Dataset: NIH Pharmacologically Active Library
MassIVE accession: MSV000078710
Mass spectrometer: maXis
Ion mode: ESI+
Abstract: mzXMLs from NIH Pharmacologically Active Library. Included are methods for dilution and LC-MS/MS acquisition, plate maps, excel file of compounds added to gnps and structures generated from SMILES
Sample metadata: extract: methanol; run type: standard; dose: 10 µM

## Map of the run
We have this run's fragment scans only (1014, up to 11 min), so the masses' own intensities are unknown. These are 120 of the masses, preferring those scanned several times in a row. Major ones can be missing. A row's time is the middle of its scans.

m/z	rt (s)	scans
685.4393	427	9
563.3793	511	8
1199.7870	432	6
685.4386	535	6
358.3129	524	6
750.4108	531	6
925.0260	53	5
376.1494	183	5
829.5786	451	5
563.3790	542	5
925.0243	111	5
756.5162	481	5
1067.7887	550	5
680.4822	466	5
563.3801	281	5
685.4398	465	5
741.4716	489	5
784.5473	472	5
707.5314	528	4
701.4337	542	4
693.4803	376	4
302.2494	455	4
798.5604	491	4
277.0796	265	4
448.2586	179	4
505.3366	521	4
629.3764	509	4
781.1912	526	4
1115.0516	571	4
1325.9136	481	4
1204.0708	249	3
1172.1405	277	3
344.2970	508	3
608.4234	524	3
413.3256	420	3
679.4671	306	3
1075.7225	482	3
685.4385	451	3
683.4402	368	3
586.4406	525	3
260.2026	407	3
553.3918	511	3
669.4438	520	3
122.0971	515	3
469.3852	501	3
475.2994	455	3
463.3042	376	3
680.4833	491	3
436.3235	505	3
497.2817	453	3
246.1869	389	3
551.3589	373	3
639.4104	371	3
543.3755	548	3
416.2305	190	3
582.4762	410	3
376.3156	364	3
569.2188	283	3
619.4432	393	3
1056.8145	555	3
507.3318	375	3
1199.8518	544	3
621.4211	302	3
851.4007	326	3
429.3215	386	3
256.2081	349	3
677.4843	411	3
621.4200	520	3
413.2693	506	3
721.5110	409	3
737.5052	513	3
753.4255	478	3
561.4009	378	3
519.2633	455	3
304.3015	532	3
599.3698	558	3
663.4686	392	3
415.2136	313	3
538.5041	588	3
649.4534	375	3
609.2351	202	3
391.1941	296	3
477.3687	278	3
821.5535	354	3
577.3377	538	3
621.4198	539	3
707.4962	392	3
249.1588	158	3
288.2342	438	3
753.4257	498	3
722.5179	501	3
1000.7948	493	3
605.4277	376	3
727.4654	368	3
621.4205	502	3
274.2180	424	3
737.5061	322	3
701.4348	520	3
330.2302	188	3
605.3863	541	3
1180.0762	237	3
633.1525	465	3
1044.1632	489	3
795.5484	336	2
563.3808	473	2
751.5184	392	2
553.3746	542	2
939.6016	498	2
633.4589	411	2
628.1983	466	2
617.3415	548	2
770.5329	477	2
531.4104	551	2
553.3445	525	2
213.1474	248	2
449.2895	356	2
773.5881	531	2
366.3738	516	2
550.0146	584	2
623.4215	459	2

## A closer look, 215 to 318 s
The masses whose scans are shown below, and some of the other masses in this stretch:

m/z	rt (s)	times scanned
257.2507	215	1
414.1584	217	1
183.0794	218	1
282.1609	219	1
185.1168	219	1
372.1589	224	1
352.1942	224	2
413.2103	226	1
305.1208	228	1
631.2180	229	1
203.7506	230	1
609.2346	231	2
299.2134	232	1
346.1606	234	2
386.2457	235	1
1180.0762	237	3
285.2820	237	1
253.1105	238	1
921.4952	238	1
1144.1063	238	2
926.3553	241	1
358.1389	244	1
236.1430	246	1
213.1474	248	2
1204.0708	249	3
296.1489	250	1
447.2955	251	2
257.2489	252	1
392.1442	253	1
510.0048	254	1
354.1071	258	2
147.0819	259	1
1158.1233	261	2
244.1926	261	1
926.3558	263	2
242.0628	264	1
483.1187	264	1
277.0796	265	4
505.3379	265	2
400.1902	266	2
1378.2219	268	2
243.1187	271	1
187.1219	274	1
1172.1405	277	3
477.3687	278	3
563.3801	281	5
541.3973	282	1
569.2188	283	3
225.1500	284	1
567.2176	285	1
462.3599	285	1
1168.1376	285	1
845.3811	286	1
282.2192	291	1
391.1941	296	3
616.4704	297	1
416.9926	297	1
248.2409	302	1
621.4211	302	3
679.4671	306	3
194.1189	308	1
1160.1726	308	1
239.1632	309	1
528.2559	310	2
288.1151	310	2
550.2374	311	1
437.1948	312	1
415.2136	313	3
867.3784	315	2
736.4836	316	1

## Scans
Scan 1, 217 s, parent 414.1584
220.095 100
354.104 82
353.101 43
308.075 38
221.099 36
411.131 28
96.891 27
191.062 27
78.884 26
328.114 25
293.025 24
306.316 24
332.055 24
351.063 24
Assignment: [M+H]+ of C22H23NO7; a weak lead is Noscapine, COc1ccc2c(c1OC)C(=O)OC2C1c2c(cc3c(c2OC)OCO3)CCN1C or something close to it.
Possible structures for C22H23NO7 [M+H]+ (probability):
Noscapine, COc1ccc2c(c1OC)C(=O)OC2C1c2c(cc3c(c2OC)OCO3)CCN1C: 0.34
COc1ccc2c(c1OC)C(C1c3c(cc4c(c3OC)OCO4)CCN1C)OC2=O: 0.10
none of these: 0.56
Peak formulas, by exact mass:
220.095 C12H14NO3+
308.075 C14H14NO7+
328.114 C18H18NO5+ (C4H6O2 lost)
353.101 C20H17O6+ (C2H7NO lost)

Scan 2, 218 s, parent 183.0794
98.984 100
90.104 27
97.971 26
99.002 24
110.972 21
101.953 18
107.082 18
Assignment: Best ion formula, uncertain: C6H16O4P+.

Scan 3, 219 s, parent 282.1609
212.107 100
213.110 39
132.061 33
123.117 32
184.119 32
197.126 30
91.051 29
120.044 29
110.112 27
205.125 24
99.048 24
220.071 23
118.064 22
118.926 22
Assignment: Tentatively Phentolamine, Cc1ccc(N(CC2=NCCN2)c2cccc(O)c2)cc1 (C17H19N3O, [M+H]+). Much of the strong signal is not assigned to this ion.

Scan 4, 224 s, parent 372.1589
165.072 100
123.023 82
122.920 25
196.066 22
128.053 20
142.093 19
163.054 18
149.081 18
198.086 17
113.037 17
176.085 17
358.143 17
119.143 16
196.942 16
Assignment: Composition C19H23ClN5O+; not identified further. A better scan would help confirm this. Much of the strong signal is not assigned to this ion.

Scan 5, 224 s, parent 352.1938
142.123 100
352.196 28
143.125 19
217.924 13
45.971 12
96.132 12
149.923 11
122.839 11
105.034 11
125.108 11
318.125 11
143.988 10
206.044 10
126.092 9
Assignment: Composition C22H26NO3+; not identified further. Class: Benzene and substituted derivatives.
Peak formulas, by exact mass:
105.034 C7H5O+
126.092 C7H12NO+
142.123 C8H16NO+

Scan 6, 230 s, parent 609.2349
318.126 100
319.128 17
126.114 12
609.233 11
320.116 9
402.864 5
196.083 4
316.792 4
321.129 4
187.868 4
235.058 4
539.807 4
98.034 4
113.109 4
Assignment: [2M+Na]+ of C19H19NS; a weak lead is pimethixene, CN1CCC(=C2c3ccccc3Sc3ccccc32)CC1 or something close to it. Another ion of the same compound would help confirm this.

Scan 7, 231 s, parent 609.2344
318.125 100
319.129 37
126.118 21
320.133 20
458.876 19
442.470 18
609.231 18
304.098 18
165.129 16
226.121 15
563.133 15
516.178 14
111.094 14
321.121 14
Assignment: Best ion formula, uncertain: C38H38N2NaS2+. Another ion of the same compound would help confirm this. Much of the strong signal is not assigned to this ion.

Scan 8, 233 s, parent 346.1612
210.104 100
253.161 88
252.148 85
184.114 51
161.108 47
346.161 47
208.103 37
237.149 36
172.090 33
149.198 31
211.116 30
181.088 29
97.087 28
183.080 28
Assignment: Likely CCS(=O)(=O)Nc1cccc(C(=C2CCCCC2)c2c[nH]cn2)c1 (C18H23N3O2S, [M+H]+).
Possible structures for C18H23N3O2S [M+H]+ (probability):
CCS(=O)(=O)Nc1cccc(C(=C2CCCCC2)c2c[nH]cn2)c1: 0.83
none of these: 0.17
Peak formulas, by exact mass:
161.108 C10H13N2+ (*C(=C1CCCCC1)c1c[nH]cn1)
172.090 C7H14N3S+
183.080 C13H11O+
184.114 C10H18NS+
211.116 C12H19OS+
252.148 C16H18N3+ (*Nc1cccc(C(=C2CCCCC2)c2c[nH]cn2)c1)
346.161 C18H24N3O2S+ (precursor)

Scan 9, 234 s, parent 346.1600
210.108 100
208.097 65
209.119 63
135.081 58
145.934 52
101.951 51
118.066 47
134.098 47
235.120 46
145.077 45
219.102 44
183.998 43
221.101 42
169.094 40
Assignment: Likely CCS(=O)(=O)Nc1cccc(C(=C2CCCCC2)c2c[nH]cn2)c1 (C18H23N3O2S, [M+H]+). A better scan would help confirm this.
Possible structures for C18H23N3O2S [M+H]+ (probability):
CCS(=O)(=O)Nc1cccc(C(=C2CCCCC2)c2c[nH]cn2)c1: 0.74
none of these: 0.26
Peak formulas, by exact mass:
118.066 C8H8N+
135.081 C9H11O+
145.077 C9H9N2+
221.101 C13H17OS+
235.120 C16H15N2+

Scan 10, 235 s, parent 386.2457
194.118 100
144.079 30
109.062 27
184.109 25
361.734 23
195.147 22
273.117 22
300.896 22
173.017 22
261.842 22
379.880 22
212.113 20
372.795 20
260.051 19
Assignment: Tentatively COc1ccccc1N1CCN(CCN2C(=O)CC3(CCCC3)CC2=O)CC1 (C22H31N3O3, [M+H]+).
Possible structures for C22H31N3O3 [M+H]+ (probability):
COc1ccccc1N1CCN(CCN2C(=O)CC3(CCCC3)CC2=O)CC1: 0.52
none of these: 0.48
Peak formulas, by exact mass:
109.062 C2H9N2O3+
144.079 C10H10N+
184.109 C8H14N3O2+
194.118 C11H16NO2+
195.147 C11H19N2O+

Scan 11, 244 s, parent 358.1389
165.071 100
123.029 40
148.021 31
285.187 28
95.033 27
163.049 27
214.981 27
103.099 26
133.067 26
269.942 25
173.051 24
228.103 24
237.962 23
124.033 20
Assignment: [M+H-H2O]+ of C21H23ClFNO2; a weak lead is Haloperidol, O=C(CCCN1CCC(O)(c2ccc(Cl)cc2)CC1)c1ccc(F)cc1 or something close to it. Much of the strong signal is not assigned to this ion.

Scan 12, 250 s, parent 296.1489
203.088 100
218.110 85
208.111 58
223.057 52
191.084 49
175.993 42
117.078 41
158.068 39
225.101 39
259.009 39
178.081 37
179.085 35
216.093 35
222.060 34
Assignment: Tentatively Dosulepin, CN(C)CCC=C1c2ccccc2CSc2ccccc21 (C19H21NS, [M+H]+).

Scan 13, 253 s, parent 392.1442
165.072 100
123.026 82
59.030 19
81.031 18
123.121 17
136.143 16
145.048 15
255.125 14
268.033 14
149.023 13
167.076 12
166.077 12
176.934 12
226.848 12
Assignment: Best ion formula, uncertain: C21H24ClFNO3+. Class: Organooxygen compounds.
Possible structures for C21H23ClFNO3 [M+H]+ (probability):
O=C(CCC[N+]1([O-])CCC(O)(c2ccc(Cl)cc2)CC1)c1ccc(F)cc1: 0.20
none of these: 0.80
Peak formulas, by exact mass:
59.030 C3H4F+
149.023 C8H5O3+
165.072 C10H10FO+

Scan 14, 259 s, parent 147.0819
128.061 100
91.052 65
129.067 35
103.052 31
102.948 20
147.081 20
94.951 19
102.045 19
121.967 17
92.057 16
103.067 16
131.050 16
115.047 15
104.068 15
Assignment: Likely formula C10H10O ([M+H]+, ion C10H11O+). Much of the strong signal is not assigned to this ion.

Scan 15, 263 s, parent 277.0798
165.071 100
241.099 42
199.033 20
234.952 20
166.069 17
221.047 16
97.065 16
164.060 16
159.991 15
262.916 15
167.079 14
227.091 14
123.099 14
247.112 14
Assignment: Best ion formula, uncertain: C19H14Cl+. Much of the strong signal is not assigned to this ion.

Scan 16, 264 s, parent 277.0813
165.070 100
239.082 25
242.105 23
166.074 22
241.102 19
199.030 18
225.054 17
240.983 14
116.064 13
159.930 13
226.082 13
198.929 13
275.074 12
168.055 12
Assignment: Best ion formula, uncertain: C11H12F3N2O3+. Much of the strong signal is not assigned to this ion.

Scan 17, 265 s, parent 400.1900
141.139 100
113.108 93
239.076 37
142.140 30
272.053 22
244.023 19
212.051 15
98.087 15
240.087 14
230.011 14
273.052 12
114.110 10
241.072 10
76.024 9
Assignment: Likely thiethylperazine, CCSc1ccc2c(c1)N(CCCN1CCN(C)CC1)c1ccccc1S2 (C22H29N3S2, [M+H]+).
Possible structures for C22H29N3S2 [M+H]+ (probability):
thiethylperazine, CCSc1ccc2c(c1)N(CCCN1CCN(C)CC1)c1ccccc1S2: 0.84
none of these: 0.16
Peak formulas, by exact mass:
113.108 C6H13N2+ (*CN1CCN(C)CC1)
141.139 C8H17N2+ (*CCCN1CCN(C)CC1)
230.011 C12H8NS2+
240.087 C12H18NS2+
244.023 C13H10NS2+
272.053 C15H14NS2+ (*CN1c2ccccc2Sc2ccc(SCC)cc21)
273.052 C14H13N2S2+

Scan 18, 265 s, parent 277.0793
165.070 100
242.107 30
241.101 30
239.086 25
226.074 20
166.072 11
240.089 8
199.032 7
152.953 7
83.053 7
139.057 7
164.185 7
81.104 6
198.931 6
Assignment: Best ion formula, uncertain: C19H14Cl+. A better scan would help confirm this.
Peak formulas, by exact mass:
165.070 C13H9+
199.032 C13H8Cl+ (C6H6 lost)
241.101 C19H13+ (HCl lost)

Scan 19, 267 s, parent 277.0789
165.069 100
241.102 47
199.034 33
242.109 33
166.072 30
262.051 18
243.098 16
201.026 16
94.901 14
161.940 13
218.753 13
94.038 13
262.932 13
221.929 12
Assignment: Best ion formula, uncertain: C19H14Cl+. Much of the strong signal is not assigned to this ion.

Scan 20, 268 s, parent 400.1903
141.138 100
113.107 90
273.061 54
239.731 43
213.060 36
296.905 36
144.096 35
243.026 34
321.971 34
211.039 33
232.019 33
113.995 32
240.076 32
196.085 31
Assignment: Tentatively thiethylperazine, CCSc1ccc2c(c1)N(CCCN1CCN(C)CC1)c1ccccc1S2 (C22H29N3S2, [M+H]+). Class: Benzothiazines.
Possible structures for C22H29N3S2 [M+H]+ (probability):
thiethylperazine, CCSc1ccc2c(c1)N(CCCN1CCN(C)CC1)c1ccccc1S2: 0.61
none of these: 0.39
Peak formulas, by exact mass:
113.107 C6H13N2+
141.138 C8H17N2+
196.085 C12H10N3+
243.026 C14H11S2+

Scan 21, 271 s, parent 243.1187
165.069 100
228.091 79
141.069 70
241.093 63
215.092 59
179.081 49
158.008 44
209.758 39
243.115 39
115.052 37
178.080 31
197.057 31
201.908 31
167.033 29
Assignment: Best ion formula, uncertain: C19H15+. Much of the strong signal is not assigned to this ion.

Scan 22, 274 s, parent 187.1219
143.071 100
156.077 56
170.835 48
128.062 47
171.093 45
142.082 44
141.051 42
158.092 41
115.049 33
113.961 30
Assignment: Best ion formula, uncertain: C12H15N2+. Much of the strong signal is not assigned to this ion.

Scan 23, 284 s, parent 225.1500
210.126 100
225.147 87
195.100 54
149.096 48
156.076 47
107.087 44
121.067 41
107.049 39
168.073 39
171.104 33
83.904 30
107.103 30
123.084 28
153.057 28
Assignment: Best ion formula, uncertain: C13H21O3+. A better scan would help confirm this. Much of the strong signal is not assigned to this ion.

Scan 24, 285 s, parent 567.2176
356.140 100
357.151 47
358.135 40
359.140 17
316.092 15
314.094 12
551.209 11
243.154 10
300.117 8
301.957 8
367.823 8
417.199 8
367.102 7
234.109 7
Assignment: Likely O=C(CCCN1CCC(O)(c2ccc(Cl)cc2)CC1)c1ccc(N2CCC(O)(c3ccc(Cl)cc3)CC2)cc1 (C32H36Cl2N2O3, [M+H]+). Class: Piperidines.
Possible structures for C32H36Cl2N2O3 [M+H]+ (probability):
O=C(CCCN1CCC(O)(c2ccc(Cl)cc2)CC1)c1ccc(N2CCC(O)(c3ccc(Cl)cc3)CC2)cc1: 0.83
none of these: 0.17
Peak formulas, by exact mass:
234.109 C13H16NO3+
300.117 C18H19ClNO+
314.094 C18H17ClNO2+ (*C(=O)c1ccc(N2CCC(O)(c3ccc(Cl)cc3)CC2)cc1)
316.092 C20H14NO3+
356.140 C21H23ClNO2+
367.102 C23H21Cl2+

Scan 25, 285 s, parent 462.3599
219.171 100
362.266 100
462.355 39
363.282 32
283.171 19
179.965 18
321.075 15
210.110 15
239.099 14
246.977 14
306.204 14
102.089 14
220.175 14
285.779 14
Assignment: Best ion formula, uncertain: C28H48NO4+. A better scan would help confirm this. Much of the strong signal is not assigned to this ion.

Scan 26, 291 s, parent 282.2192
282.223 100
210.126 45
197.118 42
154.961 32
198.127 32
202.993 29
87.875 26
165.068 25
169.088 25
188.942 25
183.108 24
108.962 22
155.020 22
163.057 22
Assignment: Best ion formula, uncertain: C20H28N+. A better scan would help confirm this. Much of the strong signal is not assigned to this ion.

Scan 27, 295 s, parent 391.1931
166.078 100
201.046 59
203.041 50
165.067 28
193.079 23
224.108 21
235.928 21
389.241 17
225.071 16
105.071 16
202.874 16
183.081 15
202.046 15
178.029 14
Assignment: Tentatively Meclizine, Cc1cccc(CN2CCN(C(c3ccccc3)c3ccc(Cl)cc3)CC2)c1 (C25H27ClN2, [M+H]+).
Possible structures for C25H27ClN2 [M+H]+ (probability):
Meclizine, Cc1cccc(CN2CCN(C(c3ccccc3)c3ccc(Cl)cc3)CC2)c1: 0.61
Cc1ccc(CN2CCN(C(c3ccccc3)c3ccc(Cl)cc3)CC2)cc1: 0.06
none of these: 0.33
Peak formulas, by exact mass:
105.071 C8H9+
193.079 C12H14Cl+

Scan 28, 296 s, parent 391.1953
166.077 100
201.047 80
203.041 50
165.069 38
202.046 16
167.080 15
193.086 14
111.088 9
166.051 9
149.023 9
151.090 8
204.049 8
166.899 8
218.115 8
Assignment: Tentatively Meclizine, Cc1cccc(CN2CCN(C(c3ccccc3)c3ccc(Cl)cc3)CC2)c1 (C25H27ClN2, [M+H]+).
Possible structures for C25H27ClN2 [M+H]+ (probability):
Meclizine, Cc1cccc(CN2CCN(C(c3ccccc3)c3ccc(Cl)cc3)CC2)c1: 0.61
none of these: 0.39
Peak formulas, by exact mass:
165.069 C13H9+
201.047 C13H10Cl+

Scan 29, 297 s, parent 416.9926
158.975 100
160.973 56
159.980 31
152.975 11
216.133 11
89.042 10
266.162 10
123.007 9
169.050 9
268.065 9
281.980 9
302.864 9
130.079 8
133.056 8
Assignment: Likely inorganic or metal-containing ion. A better scan would help confirm this.

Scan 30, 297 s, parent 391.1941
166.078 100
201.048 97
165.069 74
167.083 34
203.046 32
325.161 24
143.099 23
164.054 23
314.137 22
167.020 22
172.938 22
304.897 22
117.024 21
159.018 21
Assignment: Tentatively Meclizine, Cc1cccc(CN2CCN(C(c3ccccc3)c3ccc(Cl)cc3)CC2)c1 (C25H27ClN2, [M+H]+). Much of the strong signal is not assigned to this ion.

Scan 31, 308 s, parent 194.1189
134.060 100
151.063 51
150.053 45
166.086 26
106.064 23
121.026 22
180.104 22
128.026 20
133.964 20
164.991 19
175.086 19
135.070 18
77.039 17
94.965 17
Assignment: Tentatively Ethyl 4-(dimethylamino)benzoate, CCOC(=O)c1ccc(N(C)C)cc1 (C11H15NO2, [M+H]+).
Possible structures for C11H15NO2 [M+H]+ (probability):
Ethyl 4-(dimethylamino)benzoate, CCOC(=O)c1ccc(N(C)C)cc1: 0.56
m-Cumenyl methylcarbamate, CNC(=O)Oc1cccc(C(C)C)c1: 0.10
none of these: 0.34
Peak formulas, by exact mass:
77.039 C6H5+
106.064 C7H8N+ (C4H8O2 lost)
134.060 C8H8NO+ (C3H8O lost)
150.053 C8H8NO2+ (C3H8 lost)
166.086 C9H12NO2+ (C2H4 lost)

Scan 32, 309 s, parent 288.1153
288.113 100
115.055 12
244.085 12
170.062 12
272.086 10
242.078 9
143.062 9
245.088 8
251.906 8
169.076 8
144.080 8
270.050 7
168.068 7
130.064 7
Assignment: Tentatively Rutaecarpine, O=c1c2ccccc2nc2n1CCc1c-2[nH]c2ccccc12 (C18H13N3O, [M+H]+).

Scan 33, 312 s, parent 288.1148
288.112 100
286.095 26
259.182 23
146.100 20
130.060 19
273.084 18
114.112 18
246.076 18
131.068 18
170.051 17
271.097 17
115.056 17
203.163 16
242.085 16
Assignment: Best ion formula, uncertain: C18H14N3O+. Much of the strong signal is not assigned to this ion.

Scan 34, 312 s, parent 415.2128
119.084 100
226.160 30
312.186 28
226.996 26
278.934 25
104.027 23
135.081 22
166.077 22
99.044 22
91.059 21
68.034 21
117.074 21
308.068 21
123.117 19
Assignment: Composition C24H31O6+; not identified further. A better scan would help confirm this.

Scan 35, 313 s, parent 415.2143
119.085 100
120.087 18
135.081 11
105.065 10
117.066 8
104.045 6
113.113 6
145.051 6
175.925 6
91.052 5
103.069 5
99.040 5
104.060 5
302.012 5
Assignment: Best ion formula, uncertain: C24H31O6+.
Possible structures (probability):
Dimethyldibenzylidene sorbitol, Cc1ccc(C2OC3COC(c4ccc(C)c(C)c4)OC3C(C(O)CO)O2)cc1C as [M+H]+: 0.14
COCC(Cc1ccc(OC)c(OC)c1)C(COC)Cc1cc(OC)c2c(c1)OCO2 as [M+H-H2O]+: 0.13
CCc1ccc(C2OC3COC(c4ccc(CC)cc4)OC3C(C(O)CO)O2)cc1 as [M+H]+: 0.08
none of these: 0.65
Peak formulas, by exact mass:
119.085 C9H11+
135.081 C9H11O+
145.051 C6H9O4+

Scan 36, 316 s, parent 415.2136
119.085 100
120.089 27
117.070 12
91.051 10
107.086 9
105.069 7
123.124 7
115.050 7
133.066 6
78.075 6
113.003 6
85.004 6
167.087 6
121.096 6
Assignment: Best ion formula, uncertain: C24H31O6+.
Peak formulas, by exact mass:
105.069 C8H9+
107.086 C8H11+
117.070 C9H9+
119.085 C9H11+
133.066 C9H9O+
167.087 C13H11+

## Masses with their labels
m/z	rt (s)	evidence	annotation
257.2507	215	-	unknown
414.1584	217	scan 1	tentatively Noscapine or an isomer, C22H23NO7 [M+H]+
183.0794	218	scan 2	tentatively C6H16O4P+
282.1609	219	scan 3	tentatively Phentolamine, C17H19N3O [M+H]+ (the spectrum may be mixed)
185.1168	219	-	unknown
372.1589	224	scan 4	probably C19H23ClN5O+ (the spectrum may be mixed)
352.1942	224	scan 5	C22H26NO3+
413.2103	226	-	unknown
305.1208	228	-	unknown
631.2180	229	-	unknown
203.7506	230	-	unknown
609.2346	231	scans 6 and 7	tentatively pimethixene or an isomer, C19H19NS [2M+Na]+
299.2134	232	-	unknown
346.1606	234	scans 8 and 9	likely CCS(=O)(=O)Nc1cccc(C(=C2CCCCC2)c2c[nH]cn2)c1, C18H23N3O2S [M+H]+
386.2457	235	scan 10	tentatively COc1ccccc1N1CCN(CCN2C(=O)CC3(CCCC3)CC2=O)CC1, C22H31N3O3 [M+H]+
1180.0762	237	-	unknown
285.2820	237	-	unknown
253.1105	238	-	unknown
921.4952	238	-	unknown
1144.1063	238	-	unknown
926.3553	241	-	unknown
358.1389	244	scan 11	tentatively Haloperidol or an isomer, C21H23ClFNO2 [M+H-H2O]+ (the spectrum may be mixed)
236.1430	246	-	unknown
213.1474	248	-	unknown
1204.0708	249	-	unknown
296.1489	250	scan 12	tentatively Dosulepin, C19H21NS [M+H]+
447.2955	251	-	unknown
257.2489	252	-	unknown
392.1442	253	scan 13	tentatively C21H24ClFNO3+
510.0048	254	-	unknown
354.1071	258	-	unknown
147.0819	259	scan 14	probably C10H10O [M+H]+ (the spectrum may be mixed)
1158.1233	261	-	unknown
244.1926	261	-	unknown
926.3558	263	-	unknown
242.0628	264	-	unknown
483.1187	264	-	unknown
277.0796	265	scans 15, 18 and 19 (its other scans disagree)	tentatively C19H14Cl+ (the spectrum may be mixed)
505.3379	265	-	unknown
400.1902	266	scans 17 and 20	likely thiethylperazine, C22H29N3S2 [M+H]+
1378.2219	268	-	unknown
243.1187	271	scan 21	tentatively C19H15+ (the spectrum may be mixed)
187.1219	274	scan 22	tentatively C12H15N2+ (the spectrum may be mixed)
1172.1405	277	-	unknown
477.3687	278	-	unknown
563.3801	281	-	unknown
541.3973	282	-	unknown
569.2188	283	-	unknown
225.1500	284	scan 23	tentatively C13H21O3+ (the spectrum may be mixed)
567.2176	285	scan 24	likely O=C(CCCN1CCC(O)(c2ccc(Cl)cc2)CC1)c1ccc(N2CCC(O)(c3ccc(Cl)cc3)CC2)cc1, C32H36Cl2N2O3 [M+H]+
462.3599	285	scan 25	tentatively C28H48NO4+ (the spectrum may be mixed)
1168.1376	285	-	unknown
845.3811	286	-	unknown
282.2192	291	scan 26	tentatively C20H28N+ (the spectrum may be mixed)
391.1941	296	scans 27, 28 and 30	tentatively Meclizine, C25H27ClN2 [M+H]+
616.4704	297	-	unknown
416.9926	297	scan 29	probably an inorganic or metal-containing ion
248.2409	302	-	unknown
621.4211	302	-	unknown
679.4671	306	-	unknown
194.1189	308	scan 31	tentatively Ethyl 4-(dimethylamino)benzoate, C11H15NO2 [M+H]+
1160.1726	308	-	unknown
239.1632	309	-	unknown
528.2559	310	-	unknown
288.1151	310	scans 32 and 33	tentatively Rutaecarpine, C18H13N3O [M+H]+
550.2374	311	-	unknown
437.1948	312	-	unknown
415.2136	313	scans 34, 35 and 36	probably C24H31O6+
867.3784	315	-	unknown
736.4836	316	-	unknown